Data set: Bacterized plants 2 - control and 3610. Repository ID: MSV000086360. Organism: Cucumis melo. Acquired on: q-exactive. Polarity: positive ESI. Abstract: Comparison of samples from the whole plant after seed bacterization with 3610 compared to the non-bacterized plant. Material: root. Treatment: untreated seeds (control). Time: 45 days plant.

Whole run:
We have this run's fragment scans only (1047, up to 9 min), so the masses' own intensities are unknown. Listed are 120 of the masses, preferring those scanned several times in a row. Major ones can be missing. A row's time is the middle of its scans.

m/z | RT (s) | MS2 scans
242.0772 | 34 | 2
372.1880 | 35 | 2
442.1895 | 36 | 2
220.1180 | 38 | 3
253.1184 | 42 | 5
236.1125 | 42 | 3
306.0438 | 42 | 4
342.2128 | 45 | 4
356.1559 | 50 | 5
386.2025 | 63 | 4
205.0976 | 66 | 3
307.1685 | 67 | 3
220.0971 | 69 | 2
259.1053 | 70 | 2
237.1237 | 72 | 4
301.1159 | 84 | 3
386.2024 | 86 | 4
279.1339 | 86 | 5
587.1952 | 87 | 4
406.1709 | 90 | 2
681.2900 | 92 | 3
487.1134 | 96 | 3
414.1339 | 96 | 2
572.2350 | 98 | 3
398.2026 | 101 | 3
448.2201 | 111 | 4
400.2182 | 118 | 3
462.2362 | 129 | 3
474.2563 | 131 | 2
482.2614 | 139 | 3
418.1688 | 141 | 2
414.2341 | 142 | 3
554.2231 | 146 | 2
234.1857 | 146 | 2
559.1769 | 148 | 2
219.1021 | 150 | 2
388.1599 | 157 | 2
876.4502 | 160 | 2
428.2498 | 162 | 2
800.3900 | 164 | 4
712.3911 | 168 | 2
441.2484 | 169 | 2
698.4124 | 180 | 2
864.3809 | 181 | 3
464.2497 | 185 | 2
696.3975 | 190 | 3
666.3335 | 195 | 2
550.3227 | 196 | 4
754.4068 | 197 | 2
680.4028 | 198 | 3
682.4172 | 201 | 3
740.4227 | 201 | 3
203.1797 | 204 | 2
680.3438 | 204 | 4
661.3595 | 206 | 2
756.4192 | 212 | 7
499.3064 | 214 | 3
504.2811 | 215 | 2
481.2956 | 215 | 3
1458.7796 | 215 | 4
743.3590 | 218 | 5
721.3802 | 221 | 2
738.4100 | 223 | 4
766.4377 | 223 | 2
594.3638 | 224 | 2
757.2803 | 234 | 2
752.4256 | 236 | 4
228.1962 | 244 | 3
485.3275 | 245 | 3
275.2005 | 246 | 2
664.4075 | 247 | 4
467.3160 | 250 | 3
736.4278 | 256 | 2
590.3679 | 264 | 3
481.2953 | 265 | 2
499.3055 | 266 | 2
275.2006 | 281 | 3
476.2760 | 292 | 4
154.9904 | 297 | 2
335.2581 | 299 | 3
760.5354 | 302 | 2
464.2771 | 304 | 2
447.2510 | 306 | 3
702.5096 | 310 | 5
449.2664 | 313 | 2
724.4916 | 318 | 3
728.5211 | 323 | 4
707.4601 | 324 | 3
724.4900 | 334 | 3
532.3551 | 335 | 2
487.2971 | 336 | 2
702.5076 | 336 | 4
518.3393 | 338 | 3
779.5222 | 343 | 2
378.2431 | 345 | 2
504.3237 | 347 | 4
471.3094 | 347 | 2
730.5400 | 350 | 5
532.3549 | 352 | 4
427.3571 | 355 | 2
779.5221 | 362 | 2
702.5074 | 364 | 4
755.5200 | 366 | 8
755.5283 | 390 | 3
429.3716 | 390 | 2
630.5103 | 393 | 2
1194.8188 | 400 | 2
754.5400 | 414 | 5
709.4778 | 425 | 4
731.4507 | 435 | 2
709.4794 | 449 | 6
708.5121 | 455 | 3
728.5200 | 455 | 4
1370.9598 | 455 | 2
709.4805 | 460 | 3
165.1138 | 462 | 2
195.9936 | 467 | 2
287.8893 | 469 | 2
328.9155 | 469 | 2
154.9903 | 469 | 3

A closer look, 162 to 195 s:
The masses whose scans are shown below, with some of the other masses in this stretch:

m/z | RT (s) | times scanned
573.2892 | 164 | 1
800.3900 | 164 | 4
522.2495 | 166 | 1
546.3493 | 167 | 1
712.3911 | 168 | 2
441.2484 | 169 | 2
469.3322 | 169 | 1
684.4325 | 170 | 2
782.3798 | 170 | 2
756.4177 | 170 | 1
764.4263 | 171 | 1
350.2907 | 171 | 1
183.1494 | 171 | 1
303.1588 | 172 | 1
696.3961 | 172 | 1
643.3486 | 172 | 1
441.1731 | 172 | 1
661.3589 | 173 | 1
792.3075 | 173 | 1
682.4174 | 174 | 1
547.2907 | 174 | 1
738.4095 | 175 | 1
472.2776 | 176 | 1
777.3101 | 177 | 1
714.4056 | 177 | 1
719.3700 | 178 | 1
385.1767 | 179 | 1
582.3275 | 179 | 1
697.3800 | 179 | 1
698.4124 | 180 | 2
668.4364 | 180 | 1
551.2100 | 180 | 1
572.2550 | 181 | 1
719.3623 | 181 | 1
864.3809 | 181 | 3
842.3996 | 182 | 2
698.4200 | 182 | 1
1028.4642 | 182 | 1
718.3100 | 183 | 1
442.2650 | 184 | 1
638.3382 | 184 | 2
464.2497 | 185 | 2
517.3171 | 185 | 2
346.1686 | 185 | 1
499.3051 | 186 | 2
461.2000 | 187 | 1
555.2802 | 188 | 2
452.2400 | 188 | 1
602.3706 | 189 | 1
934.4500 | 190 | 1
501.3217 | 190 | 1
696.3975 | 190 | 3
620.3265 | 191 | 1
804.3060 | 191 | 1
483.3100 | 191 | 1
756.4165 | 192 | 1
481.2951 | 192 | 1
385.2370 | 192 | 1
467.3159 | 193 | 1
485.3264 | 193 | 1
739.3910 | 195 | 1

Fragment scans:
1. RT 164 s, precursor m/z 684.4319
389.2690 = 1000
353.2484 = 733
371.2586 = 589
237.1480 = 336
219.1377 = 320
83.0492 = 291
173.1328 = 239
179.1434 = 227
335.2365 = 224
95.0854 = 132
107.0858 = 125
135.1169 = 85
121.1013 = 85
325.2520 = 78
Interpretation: Likely formula C36H58O11 ([M+NH4]+, ion C36H62NO11+).
Fragment ions: m/z 389.2690 C24H37O4+; m/z 371.2586 C24H35O3+; m/z 353.2484 C24H33O2+; m/z 335.2365 C24H31O+; m/z 325.2520 C23H33O+; m/z 237.1480 C14H21O3+; m/z 219.1377 C14H19O2+; m/z 179.1434 C12H19O+; m/z 173.1328 C13H17+; m/z 135.1169 C10H15+; m/z 121.1013 C9H13+; m/z 107.0858 C8H11+; m/z 95.0854 C7H11+; m/z 83.0492 C5H7O+

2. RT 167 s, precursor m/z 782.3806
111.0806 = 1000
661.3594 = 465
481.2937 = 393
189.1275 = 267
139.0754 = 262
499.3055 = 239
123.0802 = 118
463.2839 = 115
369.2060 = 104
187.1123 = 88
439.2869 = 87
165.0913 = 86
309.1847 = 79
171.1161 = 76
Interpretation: Tentative composition C39H60NO13S+. This scan alone may not settle the call.
Fragment ions: m/z 499.3055 C30H43O6+; m/z 481.2937 C30H41O5+; m/z 463.2839 C30H39O4+; m/z 439.2869 C25H43O4S+; m/z 369.2060 C23H29O4+; m/z 309.1847 C21H25O2+; m/z 189.1275 C13H17O+; m/z 187.1123 C13H15O+; m/z 171.1161 C13H15+; m/z 165.0913 C10H13O2+; m/z 139.0754 C8H11O2+; m/z 123.0802 C8H11O+; m/z 111.0806 C7H11O+

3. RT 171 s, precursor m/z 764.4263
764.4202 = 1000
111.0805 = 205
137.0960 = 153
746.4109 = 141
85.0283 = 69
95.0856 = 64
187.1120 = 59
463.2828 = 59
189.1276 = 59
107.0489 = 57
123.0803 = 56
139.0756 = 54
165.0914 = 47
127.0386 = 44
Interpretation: Low-mass fragments fit 111.0805 C7H11O+, 95.0856 C7H11+, 85.0283 C4H5O2+.

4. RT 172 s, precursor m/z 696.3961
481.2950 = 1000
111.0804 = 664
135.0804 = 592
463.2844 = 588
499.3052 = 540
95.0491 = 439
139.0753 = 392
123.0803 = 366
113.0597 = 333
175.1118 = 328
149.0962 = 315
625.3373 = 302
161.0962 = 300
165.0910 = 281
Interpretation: Likely formula C36H54O12 ([M+NH4]+, ion C36H58NO12+). Likely class: Steroids and steroid derivatives.
Fragment ions: m/z 625.3373 C36H49O9+; m/z 499.3052 C30H43O6+; m/z 175.1118 C12H15O+; m/z 165.0910 C10H13O2+; m/z 161.0962 C11H13O+; m/z 149.0962 C10H13O+; m/z 139.0753 C8H11O2+; m/z 135.0804 C9H11O+; m/z 123.0803 C8H11O+; m/z 113.0597 C6H9O2+; m/z 111.0804 C7H11O+; m/z 95.0491 C6H7O+
Possible structures for C36H54O12 [M+NH4]+ (probability): arvenin III, CC(C)(O)C=CC(=O)C(C)(O)C1C(O)CC2(C)C3CC=C4C(CC(OC5OC(CO)C(O)C(O)C5O)C(=O)C4(C)C)C3(C)C(=O)CC12C: 0.12; other: 0.88

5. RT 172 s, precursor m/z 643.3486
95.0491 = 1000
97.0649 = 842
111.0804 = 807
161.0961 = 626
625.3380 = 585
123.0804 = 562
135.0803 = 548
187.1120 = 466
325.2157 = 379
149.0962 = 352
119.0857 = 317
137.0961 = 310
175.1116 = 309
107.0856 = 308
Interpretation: Appears at about the same time as scan 4, and the two masses fit one molecule, C36H54O12, as [M+NH4]+ there and [M+H-2H2O]+ here. The ion is then C36H51O10+.
Fragment ions: m/z 625.3380 C36H49O9+ (H2O lost); m/z 325.2157 C22H29O2+; m/z 187.1120 C13H15O+; m/z 175.1116 C12H15O+; m/z 161.0961 C11H13O+; m/z 149.0962 C10H13O+; m/z 137.0961 C9H13O+; m/z 135.0803 C9H11O+; m/z 123.0804 C8H11O+; m/z 119.0857 C9H11+; m/z 111.0804 C7H11O+; m/z 107.0856 C8H11+; m/z 97.0649 C6H9O+; m/z 95.0491 C6H7O+

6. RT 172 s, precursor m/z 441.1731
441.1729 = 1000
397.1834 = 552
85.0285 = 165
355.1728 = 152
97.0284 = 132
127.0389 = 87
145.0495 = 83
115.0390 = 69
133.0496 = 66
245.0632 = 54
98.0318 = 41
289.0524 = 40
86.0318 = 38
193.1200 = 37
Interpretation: Losses from the precursor: CO2 to 397.1834, C3H2O3 to 355.1728. Low-mass fragments fit 115.0390 C5H7O3+, 97.0284 C5H5O2+, 85.0285 C4H5O2+.

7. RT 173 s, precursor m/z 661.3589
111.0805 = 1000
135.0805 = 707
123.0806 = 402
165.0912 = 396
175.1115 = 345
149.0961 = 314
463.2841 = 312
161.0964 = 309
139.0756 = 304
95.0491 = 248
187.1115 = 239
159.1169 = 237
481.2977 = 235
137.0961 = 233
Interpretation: Comes out with scan 4, and together they fit one molecule, C36H54O12, as [M+NH4]+ there and [M+H-H2O]+ here. That would make the ion C36H53O11+.
Fragment ions: m/z 463.2841 C30H39O4+; m/z 187.1115 C13H15O+; m/z 175.1115 C12H15O+; m/z 165.0912 C10H13O2+; m/z 161.0964 C11H13O+; m/z 159.1169 C12H15+; m/z 149.0961 C10H13O+; m/z 139.0756 C8H11O2+; m/z 137.0961 C9H13O+; m/z 135.0805 C9H11O+; m/z 123.0806 C8H11O+; m/z 111.0805 C7H11O+; m/z 95.0491 C6H7O+

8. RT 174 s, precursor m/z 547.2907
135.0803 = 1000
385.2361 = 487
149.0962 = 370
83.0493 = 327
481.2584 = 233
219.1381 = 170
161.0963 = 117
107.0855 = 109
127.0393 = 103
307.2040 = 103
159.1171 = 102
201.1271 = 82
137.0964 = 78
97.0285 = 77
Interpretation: The ion is C30H43O9+. Likely class: Steroids and steroid derivatives.
Fragment ions: m/z 481.2584 C29H37O6+; m/z 385.2361 C24H33O4+; m/z 219.1381 C14H19O2+; m/z 201.1271 C14H17O+; m/z 161.0963 C11H13O+; m/z 159.1171 C12H15+; m/z 149.0962 C10H13O+; m/z 137.0964 C9H13O+; m/z 135.0803 C9H11O+; m/z 127.0393 C6H7O3+; m/z 107.0855 C8H11+; m/z 97.0285 C5H5O2+; m/z 83.0493 C5H7O+

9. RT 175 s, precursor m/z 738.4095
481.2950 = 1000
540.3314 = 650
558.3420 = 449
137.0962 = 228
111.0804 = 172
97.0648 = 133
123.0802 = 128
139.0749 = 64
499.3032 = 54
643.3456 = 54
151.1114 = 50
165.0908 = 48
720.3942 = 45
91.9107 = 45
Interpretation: Tentative formulas, best first: C38H60NO13+, score 0.15. Low-mass fragments fit 137.0962 C9H13O+, 111.0804 C7H11O+, 97.0648 C6H9O+.

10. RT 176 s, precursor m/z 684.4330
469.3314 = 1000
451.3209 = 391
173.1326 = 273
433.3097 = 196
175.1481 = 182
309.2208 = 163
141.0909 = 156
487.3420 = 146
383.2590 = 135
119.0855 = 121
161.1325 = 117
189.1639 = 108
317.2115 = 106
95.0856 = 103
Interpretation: Likely formula C36H58O11 ([M+NH4]+, ion C36H62NO11+). Some main peaks are unassigned, so the spectrum may be mixed.

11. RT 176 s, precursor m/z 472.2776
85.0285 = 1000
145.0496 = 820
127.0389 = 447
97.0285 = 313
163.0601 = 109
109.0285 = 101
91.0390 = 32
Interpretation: Likely formula C20H38O11 ([M+NH4]+, ion C20H42NO11+). Likely class: Fatty Acyls.
Fragment ions: m/z 163.0601 C6H11O5+; m/z 145.0496 C6H9O4+; m/z 127.0389 C6H7O3+; m/z 109.0285 C6H5O2+; m/z 97.0285 C5H5O2+; m/z 85.0285 C4H5O2+
Possible structures for C20H38O11 [M+NH4]+ (probability): CCCCCCCCOC1OC(CO)C(OC2OC(CO)C(O)C(O)C2O)C(O)C1O: 0.18; other: 0.82

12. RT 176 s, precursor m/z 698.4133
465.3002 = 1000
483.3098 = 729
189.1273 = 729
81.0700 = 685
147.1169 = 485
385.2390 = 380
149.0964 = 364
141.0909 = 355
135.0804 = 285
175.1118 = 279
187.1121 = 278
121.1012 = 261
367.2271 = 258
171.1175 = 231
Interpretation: Likely formula C36H56O12 ([M+NH4]+, ion C36H60NO12+). Likely class: Steroids and steroid derivatives.
Fragment ions: m/z 385.2390 C24H33O4+; m/z 367.2271 C24H31O3+; m/z 189.1273 C13H17O+; m/z 187.1121 C13H15O+; m/z 175.1118 C12H15O+; m/z 171.1175 C13H15+; m/z 149.0964 C10H13O+; m/z 147.1169 C11H15+; m/z 141.0909 C8H13O2+; m/z 135.0804 C9H11O+; m/z 121.1012 C9H13+; m/z 81.0700 C6H9+
Possible structures for C36H56O12 [M+NH4]+ (probability): CC(=CC1CC(C)(O)C2C(CC3(C)C4C(O)C=C5C(CC(OC6OC(CO)C(O)C(O)C6O)C(O)C5(C)C)C4(C)C(=O)CC23C)O1)CO: 0.07; CC(C)(O)C=CC(O)C(C)(O)C1C(O)CC2(C)C3CC=C4C(CC(OC5OC(CO)C(O)C(O)C5O)C(=O)C4(C)C)C3(C)C(=O)CC12C (in silico): 0.06; other: 0.87

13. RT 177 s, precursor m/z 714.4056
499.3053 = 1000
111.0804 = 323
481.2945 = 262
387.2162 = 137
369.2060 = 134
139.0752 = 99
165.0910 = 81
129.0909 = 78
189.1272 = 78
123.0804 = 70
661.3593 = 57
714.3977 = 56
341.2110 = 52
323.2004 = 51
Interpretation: The ion is C36H60NO13+. Some main peaks are unassigned, so the spectrum may be mixed.

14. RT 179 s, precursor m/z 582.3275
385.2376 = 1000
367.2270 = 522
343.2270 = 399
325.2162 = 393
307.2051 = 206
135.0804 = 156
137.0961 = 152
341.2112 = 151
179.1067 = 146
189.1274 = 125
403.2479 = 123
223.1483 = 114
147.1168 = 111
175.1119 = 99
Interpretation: [M+NH4]+ of C30H44O10; a weak lead is CC(=O)C1C(O)CC2(C)C3CC=C4C(CC(OC5OC(CO)C(O)C(O)C5O)C(=O)C4(C)C)C3(C)C(=O)CC12C or something close to it. Likely class: Steroids and steroid derivatives.
Fragment ions: m/z 403.2479 C24H35O5+; m/z 385.2376 C24H33O4+; m/z 343.2270 C22H31O3+; m/z 341.2112 C22H29O3+; m/z 325.2162 C22H29O2+; m/z 307.2051 C22H27O+; m/z 223.1483 C17H19+; m/z 189.1274 C13H17O+; m/z 179.1067 C11H15O2+; m/z 175.1119 C12H15O+; m/z 147.1168 C11H15+; m/z 137.0961 C9H13O+; m/z 135.0804 C9H11O+
Possible structures for C30H44O10 [M+NH4]+ (probability): CC(=O)C1C(O)CC2(C)C3CC=C4C(CC(OC5OC(CO)C(O)C(O)C5O)C(=O)C4(C)C)C3(C)C(=O)CC12C: 0.39; other: 0.61

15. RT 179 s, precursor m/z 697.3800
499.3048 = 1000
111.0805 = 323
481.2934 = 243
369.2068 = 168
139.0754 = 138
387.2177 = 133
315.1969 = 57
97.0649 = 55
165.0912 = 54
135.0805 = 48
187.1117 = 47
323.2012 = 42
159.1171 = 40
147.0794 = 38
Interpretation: Likely formula C36H56O13 ([M+H]+, ion C36H57O13+). Likely class: Steroids and steroid derivatives.
Fragment ions: m/z 499.3048 C30H43O6+; m/z 387.2177 C23H31O5+; m/z 369.2068 C23H29O4+; m/z 323.2012 C22H27O2+; m/z 315.1969 C20H27O3+; m/z 187.1117 C13H15O+; m/z 165.0912 C10H13O2+; m/z 139.0754 C8H11O2+; m/z 135.0805 C9H11O+; m/z 111.0805 C7H11O+; m/z 97.0649 C6H9O+

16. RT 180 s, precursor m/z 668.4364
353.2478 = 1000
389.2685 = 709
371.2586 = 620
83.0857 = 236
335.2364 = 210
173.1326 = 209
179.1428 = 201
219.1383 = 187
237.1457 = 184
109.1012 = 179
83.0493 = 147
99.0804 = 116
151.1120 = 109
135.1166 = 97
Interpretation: Likely formula C36H58O10 ([M+NH4]+, ion C36H62NO10+). Likely class: Steroids and steroid derivatives.
Fragment ions: m/z 389.2685 C24H37O4+; m/z 371.2586 C24H35O3+; m/z 353.2478 C24H33O2+; m/z 335.2364 C24H31O+; m/z 219.1383 C14H19O2+; m/z 179.1428 C12H19O+; m/z 173.1326 C13H17+; m/z 151.1120 C10H15O+; m/z 135.1166 C10H15+; m/z 109.1012 C8H13+; m/z 99.0804 C6H11O+; m/z 83.0857 C6H11+; m/z 83.0493 C5H7O+

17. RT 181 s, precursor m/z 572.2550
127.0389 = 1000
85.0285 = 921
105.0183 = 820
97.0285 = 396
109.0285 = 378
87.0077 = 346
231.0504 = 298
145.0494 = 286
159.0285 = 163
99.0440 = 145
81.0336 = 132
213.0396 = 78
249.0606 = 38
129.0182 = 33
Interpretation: Likely formula C23H38O15 ([M+NH4]+, ion C23H42NO15+).
Fragment ions: m/z 231.0504 C9H11O7+; m/z 213.0396 C9H9O6+; m/z 159.0285 C6H7O5+; m/z 145.0494 C6H9O4+; m/z 127.0389 C6H7O3+; m/z 109.0285 C6H5O2+; m/z 105.0183 C3H5O4+; m/z 99.0440 C5H7O2+; m/z 97.0285 C5H5O2+; m/z 87.0077 C3H3O3+; m/z 85.0285 C4H5O2+; m/z 81.0336 C5H5O+

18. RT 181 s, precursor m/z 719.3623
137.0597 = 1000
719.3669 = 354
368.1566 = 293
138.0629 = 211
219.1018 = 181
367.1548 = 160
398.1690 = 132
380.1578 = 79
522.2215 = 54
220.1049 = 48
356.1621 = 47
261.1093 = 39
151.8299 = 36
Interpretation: Appears at about the same time as scan 15, and together they fit one molecule, C36H56O13, as [M+H]+ there and [M+Na]+ here. So this ion is probably C36H56NaO13+.
Fragment ions: m/z 719.3669 precursor; m/z 398.1690 C21H27NaO6+•; m/z 368.1566 C29H20+•; m/z 367.1548 C22H23O5+; m/z 219.1018 C13H15O3+; m/z 137.0597 C8H9O2+

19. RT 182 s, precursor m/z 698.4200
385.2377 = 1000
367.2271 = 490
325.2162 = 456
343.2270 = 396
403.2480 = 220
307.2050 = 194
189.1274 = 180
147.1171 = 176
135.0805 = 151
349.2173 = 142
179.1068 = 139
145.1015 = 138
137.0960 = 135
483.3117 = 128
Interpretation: Tentative formulas, best first: C40H61NO7P+, score 0.09. Low-mass fragments fit 147.1171 C11H15+, 145.1015 C11H13+, 135.0805 C9H11O+.

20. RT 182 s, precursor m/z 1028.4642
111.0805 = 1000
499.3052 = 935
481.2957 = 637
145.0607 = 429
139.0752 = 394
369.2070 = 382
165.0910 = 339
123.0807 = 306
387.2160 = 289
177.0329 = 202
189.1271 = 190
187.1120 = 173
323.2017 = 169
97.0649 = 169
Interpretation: Likely formula C48H73N3O19S ([M+H]+, ion C48H74N3O19S+). Likely class: Steroids and steroid derivatives.
Fragment ions: m/z 323.2017 C22H27O2+; m/z 189.1271 C13H17O+; m/z 187.1120 C13H15O+; m/z 165.0910 C10H13O2+; m/z 145.0607 C5H9N2O3+; m/z 139.0752 C8H11O2+; m/z 123.0807 C8H11O+; m/z 111.0805 C7H11O+; m/z 97.0649 C6H9O+

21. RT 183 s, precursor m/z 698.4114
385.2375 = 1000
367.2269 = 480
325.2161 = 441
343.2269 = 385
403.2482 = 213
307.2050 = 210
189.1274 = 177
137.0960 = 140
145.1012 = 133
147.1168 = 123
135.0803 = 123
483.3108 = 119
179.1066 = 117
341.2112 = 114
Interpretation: Likely formula C36H56O12 ([M+NH4]+, ion C36H60NO12+). Likely class: Steroids and steroid derivatives.
Fragment ions: m/z 403.2482 C24H35O5+; m/z 385.2375 C24H33O4+; m/z 367.2269 C24H31O3+; m/z 343.2269 C22H31O3+; m/z 341.2112 C22H29O3+; m/z 325.2161 C22H29O2+; m/z 307.2050 C22H27O+; m/z 189.1274 C13H17O+; m/z 179.1066 C11H15O2+; m/z 147.1168 C11H15+; m/z 145.1012 C11H13+; m/z 137.0960 C9H13O+; m/z 135.0803 C9H11O+
Possible structures for C36H56O12 [M+NH4]+ (probability): CC(C)(O)C=CC(O)C(C)(O)C1C(O)CC2(C)C3CC=C4C(CC(OC5OC(CO)C(O)C(O)C5O)C(=O)C4(C)C)C3(C)C(=O)CC12C (in silico): 0.11; CC1(C)C(=O)C(OC2OC(CO)C(O)C(O)C2O)CC2C1=CCC1C2(C)C(=O)CC2(C)C(C3(C)OC(C(C)(C)O)CC3O)C(O)CC12C: 0.06; CC(=CC1CC(C)(O)C2C(CC3(C)C4C(O)C=C5C(CC(OC6OC(CO)C(O)C(O)C6O)C(O)C5(C)C)C4(C)C(=O)CC23C)O1)CO: 0.04; other: 0.79

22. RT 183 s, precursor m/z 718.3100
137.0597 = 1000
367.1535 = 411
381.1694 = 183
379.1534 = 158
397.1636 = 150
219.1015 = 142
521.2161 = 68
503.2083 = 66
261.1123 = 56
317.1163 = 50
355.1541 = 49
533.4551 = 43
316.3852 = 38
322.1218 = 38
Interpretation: Likely formula C36H44O14 ([M+NH4]+, ion C36H48NO14+).
Fragment ions: m/z 521.2161 C30H33O8+; m/z 397.1636 C23H25O6+; m/z 381.1694 C23H25O5+; m/z 379.1534 C23H23O5+; m/z 367.1535 C22H23O5+; m/z 355.1541 C21H23O5+; m/z 317.1163 C21H17O3+; m/z 261.1123 C15H17O4+; m/z 219.1015 C13H15O3+; m/z 137.0597 C8H9O2+

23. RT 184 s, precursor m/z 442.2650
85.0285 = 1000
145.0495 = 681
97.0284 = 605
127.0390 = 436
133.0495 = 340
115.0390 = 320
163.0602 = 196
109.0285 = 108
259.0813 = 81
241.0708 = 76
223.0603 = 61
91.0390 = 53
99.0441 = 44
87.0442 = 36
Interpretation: Putatively 2-octoxy-6-[[(2S,3R,4S,5R)-3,4,5-trihydroxyoxan-2-yl]oxymethyl]oxane-3,4,5-triol (C19H36O10, [M+NH4]+): CCCCCCCCOC1OC(COC2OCC(O)C(O)C2O)C(O)C(O)C1O A positional isomer or stereoisomer could give the same spectrum. (Lipids and lipid-like molecules / Fatty Acyls).
Fragment ions: m/z 241.0708 C11H13O6+; m/z 223.0603 C11H11O5+; m/z 163.0602 C6H11O5+; m/z 145.0495 C6H9O4+; m/z 133.0495 C5H9O4+; m/z 127.0390 C6H7O3+; m/z 115.0390 C5H7O3+; m/z 109.0285 C6H5O2+; m/z 99.0441 C5H7O2+; m/z 97.0284 C5H5O2+; m/z 91.0390 C3H7O3+; m/z 87.0442 C4H7O2+; m/z 85.0285 C4H5O2+

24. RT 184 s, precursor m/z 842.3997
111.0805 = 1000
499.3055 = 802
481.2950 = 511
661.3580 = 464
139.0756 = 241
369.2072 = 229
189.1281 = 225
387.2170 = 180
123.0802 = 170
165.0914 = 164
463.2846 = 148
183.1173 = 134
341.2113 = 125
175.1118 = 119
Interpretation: Tentative composition C41H64NO15S+.
Fragment ions: m/z 499.3055 C30H43O6+; m/z 481.2950 C30H41O5+; m/z 463.2846 C30H39O4+; m/z 387.2170 C23H31O5+; m/z 369.2072 C23H29O4+; m/z 341.2113 C22H29O3+; m/z 189.1281 C13H17O+; m/z 183.1173 C14H15+; m/z 175.1118 C12H15O+; m/z 165.0914 C10H13O2+; m/z 139.0756 C8H11O2+; m/z 123.0802 C8H11O+; m/z 111.0805 C7H11O+

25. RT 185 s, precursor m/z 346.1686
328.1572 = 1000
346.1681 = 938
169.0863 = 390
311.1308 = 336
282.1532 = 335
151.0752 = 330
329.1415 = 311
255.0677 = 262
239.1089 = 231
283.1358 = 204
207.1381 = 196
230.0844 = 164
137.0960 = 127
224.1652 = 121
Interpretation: The ion is C16H28NO5S+.
Fragment ions: m/z 346.1681 precursor; m/z 329.1415 C16H25O5S+ (NH3 lost); m/z 328.1572 C16H26NO4S+ (H2O lost); m/z 311.1308 C16H23O4S+ (H2O + NH3 lost); m/z 283.1358 C15H23O3S+ (CH5NO2 lost); m/z 282.1532 C15H24NO2S+ (CH2O2 + H2O lost); m/z 239.1089 C13H19O2S+; m/z 230.0844 C10H16NO3S+; m/z 224.1652 C13H22NO2+; m/z 207.1381 C13H19O2+; m/z 169.0863 C9H13O3+; m/z 151.0752 C9H11O2+; m/z 137.0960 C9H13O+

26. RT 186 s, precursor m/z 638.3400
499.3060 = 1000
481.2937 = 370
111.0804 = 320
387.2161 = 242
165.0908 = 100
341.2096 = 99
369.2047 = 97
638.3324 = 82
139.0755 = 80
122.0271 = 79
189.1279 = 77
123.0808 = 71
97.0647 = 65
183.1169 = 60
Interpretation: Tentative composition C33H52NO9S+.
Fragment ions: m/z 638.3324 precursor; m/z 499.3060 C30H43O6+; m/z 481.2937 C30H41O5+; m/z 387.2161 C23H31O5+; m/z 369.2047 C23H29O4+; m/z 341.2096 C22H29O3+; m/z 189.1279 C13H17O+; m/z 183.1169 C14H15+; m/z 165.0908 C10H13O2+; m/z 139.0755 C8H11O2+; m/z 123.0808 C8H11O+; m/z 122.0271 C3H8NO2S+; m/z 111.0804 C7H11O+; m/z 97.0647 C6H9O+

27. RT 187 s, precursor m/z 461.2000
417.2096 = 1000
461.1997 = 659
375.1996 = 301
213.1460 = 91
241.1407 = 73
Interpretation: Tentative composition C19H34NaO11+.
Fragment ions: m/z 461.1997 precursor; m/z 417.2096 C18H34NaO9+ (CO2 lost); m/z 375.1996 C16H32NaO8+ (C3H2O3 lost); m/z 241.1407 C11H22NaO4+; m/z 213.1460 C10H22NaO3+

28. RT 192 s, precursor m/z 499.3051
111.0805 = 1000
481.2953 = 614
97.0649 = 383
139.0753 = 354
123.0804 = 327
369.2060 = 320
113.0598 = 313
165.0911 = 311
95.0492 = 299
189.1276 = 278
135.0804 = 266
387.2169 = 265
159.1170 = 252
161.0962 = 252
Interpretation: The ion is C30H43O6+. Likely class: Steroids and steroid derivatives.
Fragment ions: m/z 481.2953 C30H41O5+ (H2O lost); m/z 387.2169 C23H31O5+; m/z 369.2060 C23H29O4+; m/z 189.1276 C13H17O+; m/z 165.0911 C10H13O2+; m/z 161.0962 C11H13O+; m/z 159.1170 C12H15+; m/z 139.0753 C8H11O2+; m/z 135.0804 C9H11O+; m/z 123.0804 C8H11O+; m/z 113.0598 C6H9O2+; m/z 111.0805 C7H11O+; m/z 97.0649 C6H9O+; m/z 95.0492 C6H7O+

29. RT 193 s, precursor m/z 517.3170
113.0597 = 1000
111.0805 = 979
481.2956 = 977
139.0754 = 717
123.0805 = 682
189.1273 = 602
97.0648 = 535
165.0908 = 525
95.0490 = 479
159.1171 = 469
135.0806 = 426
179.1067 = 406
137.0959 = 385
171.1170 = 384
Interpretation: Likely formula C30H44O7 ([M+H]+, ion C30H45O7+).
Fragment ions: m/z 481.2956 C30H41O5+ (2 H2O lost); m/z 189.1273 C13H17O+; m/z 179.1067 C11H15O2+; m/z 171.1170 C13H15+; m/z 165.0908 C10H13O2+; m/z 159.1171 C12H15+; m/z 139.0754 C8H11O2+; m/z 137.0959 C9H13O+; m/z 135.0806 C9H11O+; m/z 123.0805 C8H11O+; m/z 113.0597 C6H9O2+; m/z 111.0805 C7H11O+; m/z 97.0648 C6H9O+; m/z 95.0490 C6H7O+
Possible structures for C30H44O7 [M+H]+ (probability): Cucurbitacin D, CC(C)(O)C=CC(=O)C(C)(O)C1C(O)CC2(C)C3CC=C4C(CC(O)C(=O)C4(C)C)C3(C)C(=O)CC12C: 0.28; other: 0.72

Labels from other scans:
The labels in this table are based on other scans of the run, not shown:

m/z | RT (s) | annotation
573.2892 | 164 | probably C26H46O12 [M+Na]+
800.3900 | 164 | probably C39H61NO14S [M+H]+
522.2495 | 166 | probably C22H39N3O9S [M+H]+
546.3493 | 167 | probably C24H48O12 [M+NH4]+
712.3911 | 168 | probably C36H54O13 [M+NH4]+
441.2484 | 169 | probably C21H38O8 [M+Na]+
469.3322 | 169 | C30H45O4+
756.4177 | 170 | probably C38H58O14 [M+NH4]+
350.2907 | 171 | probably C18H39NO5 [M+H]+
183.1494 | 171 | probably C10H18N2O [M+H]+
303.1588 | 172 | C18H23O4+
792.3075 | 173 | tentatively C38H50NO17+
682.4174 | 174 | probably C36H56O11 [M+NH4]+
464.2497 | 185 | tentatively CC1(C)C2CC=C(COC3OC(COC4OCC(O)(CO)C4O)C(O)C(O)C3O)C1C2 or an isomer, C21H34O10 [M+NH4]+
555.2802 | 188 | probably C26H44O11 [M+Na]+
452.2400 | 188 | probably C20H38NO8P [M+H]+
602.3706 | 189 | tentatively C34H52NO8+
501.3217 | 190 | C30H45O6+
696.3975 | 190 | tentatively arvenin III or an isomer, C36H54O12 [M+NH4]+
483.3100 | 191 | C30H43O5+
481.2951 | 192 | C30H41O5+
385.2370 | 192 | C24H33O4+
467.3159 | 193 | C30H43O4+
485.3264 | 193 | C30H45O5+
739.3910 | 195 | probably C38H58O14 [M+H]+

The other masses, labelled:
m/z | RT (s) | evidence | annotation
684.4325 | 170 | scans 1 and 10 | probably C36H58O11 [M+NH4]+
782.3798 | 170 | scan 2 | tentatively C39H60NO13S+
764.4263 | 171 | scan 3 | unassigned
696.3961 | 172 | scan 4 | probably C36H54O12 [M+NH4]+
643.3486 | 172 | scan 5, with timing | probably [M+H-2H2O]+ of the molecule that gives 696.3961 (C36H54O12)
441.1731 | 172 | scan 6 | unassigned
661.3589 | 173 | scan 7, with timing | probably [M+H-H2O]+ of the molecule that gives 696.3961 (C36H54O12)
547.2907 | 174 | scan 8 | C30H43O9+
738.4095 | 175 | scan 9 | unassigned
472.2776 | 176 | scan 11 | probably C20H38O11 [M+NH4]+
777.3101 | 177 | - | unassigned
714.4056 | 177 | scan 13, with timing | probably [M+NH4]+ of the molecule that gives 697.3800 (C36H56O13)
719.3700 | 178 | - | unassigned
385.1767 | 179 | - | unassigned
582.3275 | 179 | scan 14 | tentatively CC(=O)C1C(O)CC2(C)C3CC=C4C(CC(OC5OC(CO)C(O)C(O)C5O)C(=O)C4(C)C)C3(C)C(=O)CC12C or an isomer, C30H44O10 [M+NH4]+
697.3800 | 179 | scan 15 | probably C36H56O13 [M+H]+
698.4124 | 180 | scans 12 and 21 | probably C36H56O12 [M+NH4]+
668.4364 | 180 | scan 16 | probably C36H58O10 [M+NH4]+
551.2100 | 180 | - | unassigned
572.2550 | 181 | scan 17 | probably C23H38O15 [M+NH4]+
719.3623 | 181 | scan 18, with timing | probably [M+Na]+ of the molecule that gives 697.3800 (C36H56O13)
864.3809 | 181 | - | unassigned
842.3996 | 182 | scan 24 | tentatively C41H64NO15S+
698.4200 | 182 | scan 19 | unassigned
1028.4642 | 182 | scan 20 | probably C48H73N3O19S [M+H]+
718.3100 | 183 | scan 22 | probably C36H44O14 [M+NH4]+
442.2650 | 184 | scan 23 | putatively 2-octoxy-6-[[(2S,3R,4S,5R)-3,4,5-trihydroxyoxan-2-yl]oxymethyl]oxane-3,4,5-triol or an isomer, C19H36O10 [M+NH4]+
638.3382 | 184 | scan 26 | tentatively C33H52NO9S+
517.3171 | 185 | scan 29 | probably C30H44O7 [M+H]+
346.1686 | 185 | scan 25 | C16H28NO5S+
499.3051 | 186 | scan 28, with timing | probably [M+H-H2O]+ of the molecule that gives 517.3171 (C30H44O7)
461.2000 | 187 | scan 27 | tentatively C19H34NaO11+
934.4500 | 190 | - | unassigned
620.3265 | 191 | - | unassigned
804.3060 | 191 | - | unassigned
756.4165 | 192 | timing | probably [M+NH4]+ of the molecule that gives 739.3910 (C38H58O14)

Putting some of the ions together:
- At 172 s, 3 masses probably come from one molecule, C36H54O12: 696.3961 [M+NH4]+, 661.3589 [M+H-H2O]+ and 643.3486 [M+H-2H2O]+.
- At 179 s, 3 masses probably come from one molecule, C36H56O13: 697.3800 [M+H]+, 719.3623 [M+Na]+ and 714.4056 [M+NH4]+.
- At 185 s, 2 masses probably come from one molecule, C30H44O7: 517.3171 [M+H]+ and 499.3051 [M+H-H2O]+.
- At 195 s, 2 masses probably come from one molecule, C38H58O14: 739.3910 [M+H]+ and 756.4165 [M+NH4]+.